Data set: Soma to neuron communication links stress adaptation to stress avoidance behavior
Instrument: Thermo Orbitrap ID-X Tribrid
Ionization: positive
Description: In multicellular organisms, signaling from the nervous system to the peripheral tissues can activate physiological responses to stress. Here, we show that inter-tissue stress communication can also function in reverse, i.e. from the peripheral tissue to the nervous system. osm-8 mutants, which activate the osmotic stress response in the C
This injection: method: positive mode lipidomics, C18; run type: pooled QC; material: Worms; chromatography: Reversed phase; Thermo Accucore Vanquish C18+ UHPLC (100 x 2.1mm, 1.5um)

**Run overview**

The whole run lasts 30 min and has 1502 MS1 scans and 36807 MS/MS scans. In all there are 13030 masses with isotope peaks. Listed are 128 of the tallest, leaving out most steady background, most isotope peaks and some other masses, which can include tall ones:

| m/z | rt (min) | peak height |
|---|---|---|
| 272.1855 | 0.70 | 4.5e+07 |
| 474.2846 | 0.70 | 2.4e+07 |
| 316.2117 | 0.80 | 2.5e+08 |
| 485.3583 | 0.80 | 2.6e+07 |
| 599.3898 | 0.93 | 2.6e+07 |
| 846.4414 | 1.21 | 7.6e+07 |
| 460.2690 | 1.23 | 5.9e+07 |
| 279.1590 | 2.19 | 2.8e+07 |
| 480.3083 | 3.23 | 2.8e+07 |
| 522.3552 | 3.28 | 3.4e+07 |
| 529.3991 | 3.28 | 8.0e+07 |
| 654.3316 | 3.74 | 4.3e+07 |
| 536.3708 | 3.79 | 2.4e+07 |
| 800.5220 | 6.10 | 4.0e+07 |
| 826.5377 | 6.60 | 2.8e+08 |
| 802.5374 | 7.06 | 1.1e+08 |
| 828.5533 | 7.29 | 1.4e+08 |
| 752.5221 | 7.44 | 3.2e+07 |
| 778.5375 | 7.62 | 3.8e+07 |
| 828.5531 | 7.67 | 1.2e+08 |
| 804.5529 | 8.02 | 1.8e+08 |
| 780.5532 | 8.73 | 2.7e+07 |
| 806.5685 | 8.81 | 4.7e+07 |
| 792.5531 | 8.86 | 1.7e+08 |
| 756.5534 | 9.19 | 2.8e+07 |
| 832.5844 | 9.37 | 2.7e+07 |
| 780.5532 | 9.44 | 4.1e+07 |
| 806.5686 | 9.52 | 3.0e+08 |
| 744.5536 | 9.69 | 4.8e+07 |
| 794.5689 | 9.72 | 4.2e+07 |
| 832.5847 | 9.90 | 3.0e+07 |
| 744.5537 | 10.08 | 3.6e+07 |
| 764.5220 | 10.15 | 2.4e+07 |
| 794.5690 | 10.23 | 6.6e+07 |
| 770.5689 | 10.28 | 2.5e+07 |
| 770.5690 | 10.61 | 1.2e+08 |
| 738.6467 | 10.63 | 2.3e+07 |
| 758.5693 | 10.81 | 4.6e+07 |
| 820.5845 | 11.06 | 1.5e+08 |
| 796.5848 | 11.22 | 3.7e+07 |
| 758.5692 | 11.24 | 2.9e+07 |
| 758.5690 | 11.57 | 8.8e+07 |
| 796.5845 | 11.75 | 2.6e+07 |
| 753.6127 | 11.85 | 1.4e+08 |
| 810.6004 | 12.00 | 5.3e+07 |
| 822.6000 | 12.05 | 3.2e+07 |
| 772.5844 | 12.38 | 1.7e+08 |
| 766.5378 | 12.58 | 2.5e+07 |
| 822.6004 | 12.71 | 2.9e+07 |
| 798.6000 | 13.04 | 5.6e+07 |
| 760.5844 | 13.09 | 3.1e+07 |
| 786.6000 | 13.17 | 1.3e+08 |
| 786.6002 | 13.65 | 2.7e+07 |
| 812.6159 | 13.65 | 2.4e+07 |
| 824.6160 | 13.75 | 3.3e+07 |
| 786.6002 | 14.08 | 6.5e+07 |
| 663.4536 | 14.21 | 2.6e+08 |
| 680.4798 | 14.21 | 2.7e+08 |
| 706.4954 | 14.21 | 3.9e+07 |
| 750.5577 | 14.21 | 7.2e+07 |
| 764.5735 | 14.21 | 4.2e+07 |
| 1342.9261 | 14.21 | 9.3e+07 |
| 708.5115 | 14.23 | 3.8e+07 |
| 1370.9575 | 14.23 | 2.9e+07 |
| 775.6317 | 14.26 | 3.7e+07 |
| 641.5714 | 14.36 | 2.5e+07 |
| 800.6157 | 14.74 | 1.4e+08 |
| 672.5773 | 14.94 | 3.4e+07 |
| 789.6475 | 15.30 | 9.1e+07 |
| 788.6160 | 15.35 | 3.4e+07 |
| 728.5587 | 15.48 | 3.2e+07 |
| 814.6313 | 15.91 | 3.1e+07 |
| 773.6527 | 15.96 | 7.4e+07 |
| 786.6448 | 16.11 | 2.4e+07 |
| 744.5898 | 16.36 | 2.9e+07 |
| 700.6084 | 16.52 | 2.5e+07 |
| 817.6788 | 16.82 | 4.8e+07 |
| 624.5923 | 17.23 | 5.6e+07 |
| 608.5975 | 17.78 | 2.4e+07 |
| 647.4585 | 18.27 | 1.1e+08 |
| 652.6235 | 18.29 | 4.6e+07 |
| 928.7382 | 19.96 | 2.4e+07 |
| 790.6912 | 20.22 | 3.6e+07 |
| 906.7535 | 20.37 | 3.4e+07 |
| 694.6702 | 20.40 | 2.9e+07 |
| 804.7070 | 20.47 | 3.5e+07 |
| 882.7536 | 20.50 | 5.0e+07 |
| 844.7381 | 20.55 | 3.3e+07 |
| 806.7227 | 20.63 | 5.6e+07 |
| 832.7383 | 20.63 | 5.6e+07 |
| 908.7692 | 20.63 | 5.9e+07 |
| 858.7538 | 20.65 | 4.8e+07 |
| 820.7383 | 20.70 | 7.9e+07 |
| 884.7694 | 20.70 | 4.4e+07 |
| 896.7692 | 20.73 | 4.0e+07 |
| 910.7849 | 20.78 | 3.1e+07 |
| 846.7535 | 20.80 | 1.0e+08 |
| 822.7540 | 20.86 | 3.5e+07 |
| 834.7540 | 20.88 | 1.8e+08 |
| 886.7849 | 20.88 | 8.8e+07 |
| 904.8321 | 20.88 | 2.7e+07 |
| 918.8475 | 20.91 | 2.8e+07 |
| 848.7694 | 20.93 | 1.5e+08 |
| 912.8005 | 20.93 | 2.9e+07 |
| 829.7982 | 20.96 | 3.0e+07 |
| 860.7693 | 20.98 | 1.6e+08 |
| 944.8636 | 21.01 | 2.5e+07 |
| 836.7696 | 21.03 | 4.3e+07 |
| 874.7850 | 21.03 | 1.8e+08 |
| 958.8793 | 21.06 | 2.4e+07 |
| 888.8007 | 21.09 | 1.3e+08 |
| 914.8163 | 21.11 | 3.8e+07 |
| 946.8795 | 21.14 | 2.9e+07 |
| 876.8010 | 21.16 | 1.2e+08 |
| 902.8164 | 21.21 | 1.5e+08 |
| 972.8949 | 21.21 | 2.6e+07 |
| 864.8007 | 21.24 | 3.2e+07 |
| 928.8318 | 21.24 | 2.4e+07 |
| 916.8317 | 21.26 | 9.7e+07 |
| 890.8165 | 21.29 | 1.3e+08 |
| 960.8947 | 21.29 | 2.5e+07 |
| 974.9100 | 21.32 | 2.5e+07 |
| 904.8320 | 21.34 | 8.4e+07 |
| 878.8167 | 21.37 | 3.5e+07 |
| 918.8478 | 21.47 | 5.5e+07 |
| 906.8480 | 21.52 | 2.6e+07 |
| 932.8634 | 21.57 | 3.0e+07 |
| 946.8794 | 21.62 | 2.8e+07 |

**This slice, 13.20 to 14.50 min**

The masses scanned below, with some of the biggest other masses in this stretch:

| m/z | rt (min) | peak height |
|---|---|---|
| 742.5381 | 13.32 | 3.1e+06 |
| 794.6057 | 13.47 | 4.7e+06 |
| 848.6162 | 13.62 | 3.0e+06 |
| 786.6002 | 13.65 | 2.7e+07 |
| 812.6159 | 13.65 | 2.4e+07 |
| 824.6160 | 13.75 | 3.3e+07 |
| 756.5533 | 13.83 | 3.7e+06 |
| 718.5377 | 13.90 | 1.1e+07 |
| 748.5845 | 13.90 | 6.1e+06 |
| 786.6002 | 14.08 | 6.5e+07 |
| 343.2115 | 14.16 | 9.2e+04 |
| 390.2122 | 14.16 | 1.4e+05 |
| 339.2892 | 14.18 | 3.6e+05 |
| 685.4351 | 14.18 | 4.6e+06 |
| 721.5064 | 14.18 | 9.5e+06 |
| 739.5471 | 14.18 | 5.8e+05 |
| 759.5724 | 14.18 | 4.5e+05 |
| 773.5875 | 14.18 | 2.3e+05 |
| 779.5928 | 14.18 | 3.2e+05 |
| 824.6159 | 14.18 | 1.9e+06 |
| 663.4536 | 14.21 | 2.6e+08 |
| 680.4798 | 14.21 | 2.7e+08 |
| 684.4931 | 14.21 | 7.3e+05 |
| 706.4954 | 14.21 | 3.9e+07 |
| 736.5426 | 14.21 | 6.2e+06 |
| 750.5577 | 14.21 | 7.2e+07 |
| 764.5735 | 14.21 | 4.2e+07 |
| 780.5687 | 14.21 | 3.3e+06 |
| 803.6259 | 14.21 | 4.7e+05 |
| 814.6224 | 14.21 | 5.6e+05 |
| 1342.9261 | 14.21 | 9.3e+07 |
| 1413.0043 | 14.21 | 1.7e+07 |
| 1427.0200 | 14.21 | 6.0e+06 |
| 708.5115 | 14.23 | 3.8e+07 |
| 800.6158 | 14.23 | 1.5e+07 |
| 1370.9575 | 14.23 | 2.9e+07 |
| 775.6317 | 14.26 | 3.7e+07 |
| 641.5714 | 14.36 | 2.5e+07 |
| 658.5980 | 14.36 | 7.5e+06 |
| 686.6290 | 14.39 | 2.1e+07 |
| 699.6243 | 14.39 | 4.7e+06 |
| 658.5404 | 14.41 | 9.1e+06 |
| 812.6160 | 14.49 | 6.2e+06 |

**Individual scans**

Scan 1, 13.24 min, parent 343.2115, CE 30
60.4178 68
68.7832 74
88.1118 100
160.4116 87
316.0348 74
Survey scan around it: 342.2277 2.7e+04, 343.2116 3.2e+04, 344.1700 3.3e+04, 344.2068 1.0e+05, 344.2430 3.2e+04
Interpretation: Tentative composition C18H31O6+. Another ion of the same compound would help confirm this. Much of the strong signal is not assigned to this ion.

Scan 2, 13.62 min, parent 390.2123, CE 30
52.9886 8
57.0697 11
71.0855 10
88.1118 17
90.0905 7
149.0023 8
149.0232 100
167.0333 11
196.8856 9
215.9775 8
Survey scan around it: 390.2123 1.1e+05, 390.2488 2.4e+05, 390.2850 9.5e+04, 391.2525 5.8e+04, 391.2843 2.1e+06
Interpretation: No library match. Formula: undetermined. Fragments with one fitting formula: 88.1118 C5H14N+, 71.0855 C5H11+, 57.0697 C4H9+. The spectrum may be mixed.

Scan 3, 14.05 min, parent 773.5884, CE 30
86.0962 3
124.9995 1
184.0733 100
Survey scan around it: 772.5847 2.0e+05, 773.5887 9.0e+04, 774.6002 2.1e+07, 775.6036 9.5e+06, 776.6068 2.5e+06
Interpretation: [M+H]+ of C43H82NO8P; probably PE-NMe2(18:0/18:2(9Z,12Z)), CCCCCC=CCC=CCCCCCCCC(=O)OC(COC(=O)CCCCCCCCCCCCCCCCC)COP(=O)(O)OCCN(C)C or a near isomer. Class: Glycerophospholipids. The selected precursor is its M+1 isotope peak.

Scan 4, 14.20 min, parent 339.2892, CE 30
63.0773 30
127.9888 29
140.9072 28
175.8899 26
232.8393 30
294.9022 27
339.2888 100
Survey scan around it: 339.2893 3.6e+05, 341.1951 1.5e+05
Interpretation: Tentative composition C21H39O3+. This scan alone may not settle the call. Much of the strong signal is not assigned to this ion.

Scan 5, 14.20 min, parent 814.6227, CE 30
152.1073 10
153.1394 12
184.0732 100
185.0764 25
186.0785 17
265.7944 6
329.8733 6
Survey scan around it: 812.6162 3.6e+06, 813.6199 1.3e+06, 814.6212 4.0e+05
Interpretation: Likely the lipid PC 38:3 (C46H86NO8P, [M+H]+). The selected precursor is its M+2 isotope peak.

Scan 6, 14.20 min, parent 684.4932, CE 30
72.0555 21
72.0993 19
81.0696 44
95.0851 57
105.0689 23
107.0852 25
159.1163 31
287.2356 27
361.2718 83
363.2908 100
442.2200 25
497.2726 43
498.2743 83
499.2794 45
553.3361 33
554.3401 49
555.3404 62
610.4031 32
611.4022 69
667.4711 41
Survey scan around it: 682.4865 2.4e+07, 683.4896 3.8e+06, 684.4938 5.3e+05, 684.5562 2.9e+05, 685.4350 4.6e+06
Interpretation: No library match. Formula: undetermined. Fragments with one fitting formula: 159.1163 C12H15+, 107.0852 C8H11+, 95.0851 C7H11+, 81.0696 C6H9+, 72.0555 C2H6N3+.

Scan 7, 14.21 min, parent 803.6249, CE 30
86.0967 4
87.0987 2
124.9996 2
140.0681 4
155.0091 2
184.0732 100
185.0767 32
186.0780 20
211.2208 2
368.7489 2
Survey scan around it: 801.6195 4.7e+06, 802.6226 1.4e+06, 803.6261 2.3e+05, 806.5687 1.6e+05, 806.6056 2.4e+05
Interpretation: Tentative composition C44H88N2O8P+. Another ion of the same compound would help confirm this.
Annotated peaks: 184.0732 C5H15NO4P+

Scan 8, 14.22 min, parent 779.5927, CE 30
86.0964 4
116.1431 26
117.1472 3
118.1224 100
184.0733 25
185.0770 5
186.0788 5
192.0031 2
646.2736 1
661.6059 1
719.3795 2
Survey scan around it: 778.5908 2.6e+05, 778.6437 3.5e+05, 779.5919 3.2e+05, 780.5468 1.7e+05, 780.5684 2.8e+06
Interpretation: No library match. Formula: undetermined. Fragments with one fitting formula: 118.1224 C6H16NO+, 116.1431 C7H18N+.

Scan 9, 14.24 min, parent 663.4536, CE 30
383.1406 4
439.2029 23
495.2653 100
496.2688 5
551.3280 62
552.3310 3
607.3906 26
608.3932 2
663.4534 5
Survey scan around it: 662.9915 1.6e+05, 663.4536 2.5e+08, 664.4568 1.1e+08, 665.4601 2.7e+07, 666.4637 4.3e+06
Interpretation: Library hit: Tris(2,4-di-tert-butylphenyl)phosphate; C42H63O4P; [M+H]+; CC(C)(C)c1ccc(OP(=O)(Oc2ccc(C(C)(C)C)cc2C(C)(C)C)Oc2ccc(C(C)(C)C)cc2C(C)(C)C)c(C(C)(C)C)c1. Belongs to Organic acids and derivatives / Organic phosphoric acids and derivatives.
Annotated peaks: 663.4534 precursor; 607.3906 C38H56O4P+ loss of C4H8; 551.3280 C34H48O4P+; 495.2653 C30H40O4P+; 439.2029 C26H32O4P+; 383.1406 C22H24O4P+

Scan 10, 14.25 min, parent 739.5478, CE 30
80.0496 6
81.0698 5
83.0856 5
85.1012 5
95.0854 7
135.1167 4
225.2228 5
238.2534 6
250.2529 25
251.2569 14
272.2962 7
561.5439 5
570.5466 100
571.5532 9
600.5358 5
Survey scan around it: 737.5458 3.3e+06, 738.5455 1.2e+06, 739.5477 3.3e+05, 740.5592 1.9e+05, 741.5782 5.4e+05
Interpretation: Tentative composition C42H77NO7P+. The selected precursor is its M+1 isotope peak.

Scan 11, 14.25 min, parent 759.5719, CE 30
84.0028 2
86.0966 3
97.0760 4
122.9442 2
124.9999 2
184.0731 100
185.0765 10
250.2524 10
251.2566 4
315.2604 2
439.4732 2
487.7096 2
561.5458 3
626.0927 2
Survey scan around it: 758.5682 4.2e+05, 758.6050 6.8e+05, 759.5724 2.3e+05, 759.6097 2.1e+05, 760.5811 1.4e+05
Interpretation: Likely the lipid PC 34:2 (C42H80NO8P, [M+H]+). The selected precursor is its M+1 isotope peak.

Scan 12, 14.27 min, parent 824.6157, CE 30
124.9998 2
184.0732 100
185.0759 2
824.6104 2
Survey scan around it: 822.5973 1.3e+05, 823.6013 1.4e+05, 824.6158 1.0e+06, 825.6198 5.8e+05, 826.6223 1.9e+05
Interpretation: Ion C47H87NO8P+, likely [M+H]+ of C47H86NO8P; structure open. Class: Glycerophospholipids.
Annotated peaks: 824.6104 precursor; 184.0732 C5H15NO4P+

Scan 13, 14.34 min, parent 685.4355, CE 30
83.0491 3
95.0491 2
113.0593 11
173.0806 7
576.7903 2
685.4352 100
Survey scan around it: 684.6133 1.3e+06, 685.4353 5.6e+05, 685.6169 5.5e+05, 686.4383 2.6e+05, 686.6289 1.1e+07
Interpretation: Comes out with scan 9, and together they fit one molecule, C42H63O4P, as [M+H]+ there and [M+Na]+ here. That would make the ion C42H63NaO4P+.

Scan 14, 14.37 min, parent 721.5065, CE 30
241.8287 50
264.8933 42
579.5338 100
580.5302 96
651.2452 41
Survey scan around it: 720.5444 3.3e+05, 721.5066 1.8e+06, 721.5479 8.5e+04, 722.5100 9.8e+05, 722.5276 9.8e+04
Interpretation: Tentative composition C44H70N2O4P+. Another ion of the same compound would help confirm this.

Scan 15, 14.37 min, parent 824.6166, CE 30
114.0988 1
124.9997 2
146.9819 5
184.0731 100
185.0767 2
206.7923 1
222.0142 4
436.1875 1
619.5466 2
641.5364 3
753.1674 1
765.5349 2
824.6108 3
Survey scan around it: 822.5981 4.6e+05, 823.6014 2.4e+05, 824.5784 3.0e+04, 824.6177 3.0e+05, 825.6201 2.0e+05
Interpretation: Ion C47H87NO8P+, likely [M+H]+ of C47H86NO8P; structure open. Class: Glycerophospholipids.
Annotated peaks: 824.6108 precursor; 184.0731 C5H15NO4P+

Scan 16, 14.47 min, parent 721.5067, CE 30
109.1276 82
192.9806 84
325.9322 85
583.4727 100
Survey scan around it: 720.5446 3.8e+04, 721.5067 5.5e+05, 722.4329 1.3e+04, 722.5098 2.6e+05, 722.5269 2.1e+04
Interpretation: Tentative composition C44H70N2O4P+. Another ion of the same compound would help confirm this.

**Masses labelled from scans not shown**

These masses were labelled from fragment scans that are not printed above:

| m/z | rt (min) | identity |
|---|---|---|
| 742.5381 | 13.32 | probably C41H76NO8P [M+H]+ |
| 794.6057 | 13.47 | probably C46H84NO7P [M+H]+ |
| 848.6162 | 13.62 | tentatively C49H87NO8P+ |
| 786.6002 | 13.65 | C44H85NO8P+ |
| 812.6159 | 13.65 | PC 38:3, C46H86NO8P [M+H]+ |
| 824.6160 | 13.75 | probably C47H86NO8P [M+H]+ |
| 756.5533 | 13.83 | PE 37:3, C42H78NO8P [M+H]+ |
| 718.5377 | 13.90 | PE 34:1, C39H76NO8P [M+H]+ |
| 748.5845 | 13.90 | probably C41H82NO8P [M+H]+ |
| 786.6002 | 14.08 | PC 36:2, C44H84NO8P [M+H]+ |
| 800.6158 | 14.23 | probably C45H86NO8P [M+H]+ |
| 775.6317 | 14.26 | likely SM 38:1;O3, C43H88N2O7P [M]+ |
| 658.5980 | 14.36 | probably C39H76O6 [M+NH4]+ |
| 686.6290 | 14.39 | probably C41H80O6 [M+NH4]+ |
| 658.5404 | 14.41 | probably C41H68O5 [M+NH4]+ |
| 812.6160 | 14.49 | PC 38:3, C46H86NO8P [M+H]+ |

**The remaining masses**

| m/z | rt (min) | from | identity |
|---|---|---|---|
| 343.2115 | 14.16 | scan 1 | tentatively C18H31O6+ (the spectrum may be mixed) |
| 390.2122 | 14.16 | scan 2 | unknown |
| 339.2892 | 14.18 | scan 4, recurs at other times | tentatively C21H39O3+ (the spectrum may be mixed) (perhaps background, or a peak's tail) |
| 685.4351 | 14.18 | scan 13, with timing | probably [M+Na]+ of the molecule that gives 663.4536 (putatively Tris(2,4-di-tert-butylphenyl)phosphate), usually a lab contaminant |
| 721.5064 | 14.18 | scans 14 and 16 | tentatively C44H70N2O4P+ |
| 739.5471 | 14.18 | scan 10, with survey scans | probably an isotope peak of 736.5426 |
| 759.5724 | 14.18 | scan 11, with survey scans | probably an isotope peak of 758.5686 |
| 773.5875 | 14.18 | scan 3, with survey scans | probably an isotope peak of 772.5843 |
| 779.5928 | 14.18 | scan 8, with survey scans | probably an isotope peak of 778.5903 |
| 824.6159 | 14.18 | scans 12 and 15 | probably C47H86NO8P [M+H]+ |
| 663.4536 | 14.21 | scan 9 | putatively Tris(2,4-di-tert-butylphenyl)phosphate, C42H63O4P [M+H]+, usually a lab contaminant |
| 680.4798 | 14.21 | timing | probably [M+NH4]+ of the molecule that gives 663.4536 (putatively Tris(2,4-di-tert-butylphenyl)phosphate), usually a lab contaminant |
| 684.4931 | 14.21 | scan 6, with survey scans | probably an isotope peak of 680.4798 |
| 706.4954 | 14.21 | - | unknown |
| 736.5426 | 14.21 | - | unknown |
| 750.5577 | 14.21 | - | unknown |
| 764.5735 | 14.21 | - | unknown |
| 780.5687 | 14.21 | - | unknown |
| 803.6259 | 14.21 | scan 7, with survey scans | probably an isotope peak of 800.6158, and not the ion that its scan alone suggests |
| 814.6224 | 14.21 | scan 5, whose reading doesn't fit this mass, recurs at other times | unknown (perhaps background, or a peak's tail) |
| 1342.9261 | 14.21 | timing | probably [2M+NH4]+ of the molecule that gives 663.4536 (putatively Tris(2,4-di-tert-butylphenyl)phosphate), usually a lab contaminant |
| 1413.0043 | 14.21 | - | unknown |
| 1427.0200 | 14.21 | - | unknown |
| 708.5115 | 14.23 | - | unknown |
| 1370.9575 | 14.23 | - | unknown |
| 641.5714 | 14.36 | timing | probably [M+H]+ of the molecule that gives 658.5980 (C39H76O6) |
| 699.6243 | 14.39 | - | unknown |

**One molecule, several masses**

- At 14.21 min, 4 masses probably come from one molecule, putatively Tris(2,4-di-tert-butylphenyl)phosphate (C42H63O4P), usually a lab contaminant: 663.4536 [M+H]+, 685.4351 [M+Na]+, 680.4798 [M+NH4]+ and 1342.9261 [2M+NH4]+.
- At 14.36 min, 2 masses probably come from one molecule, C39H76O6: 658.5980 [M+NH4]+ and 641.5714 [M+H]+.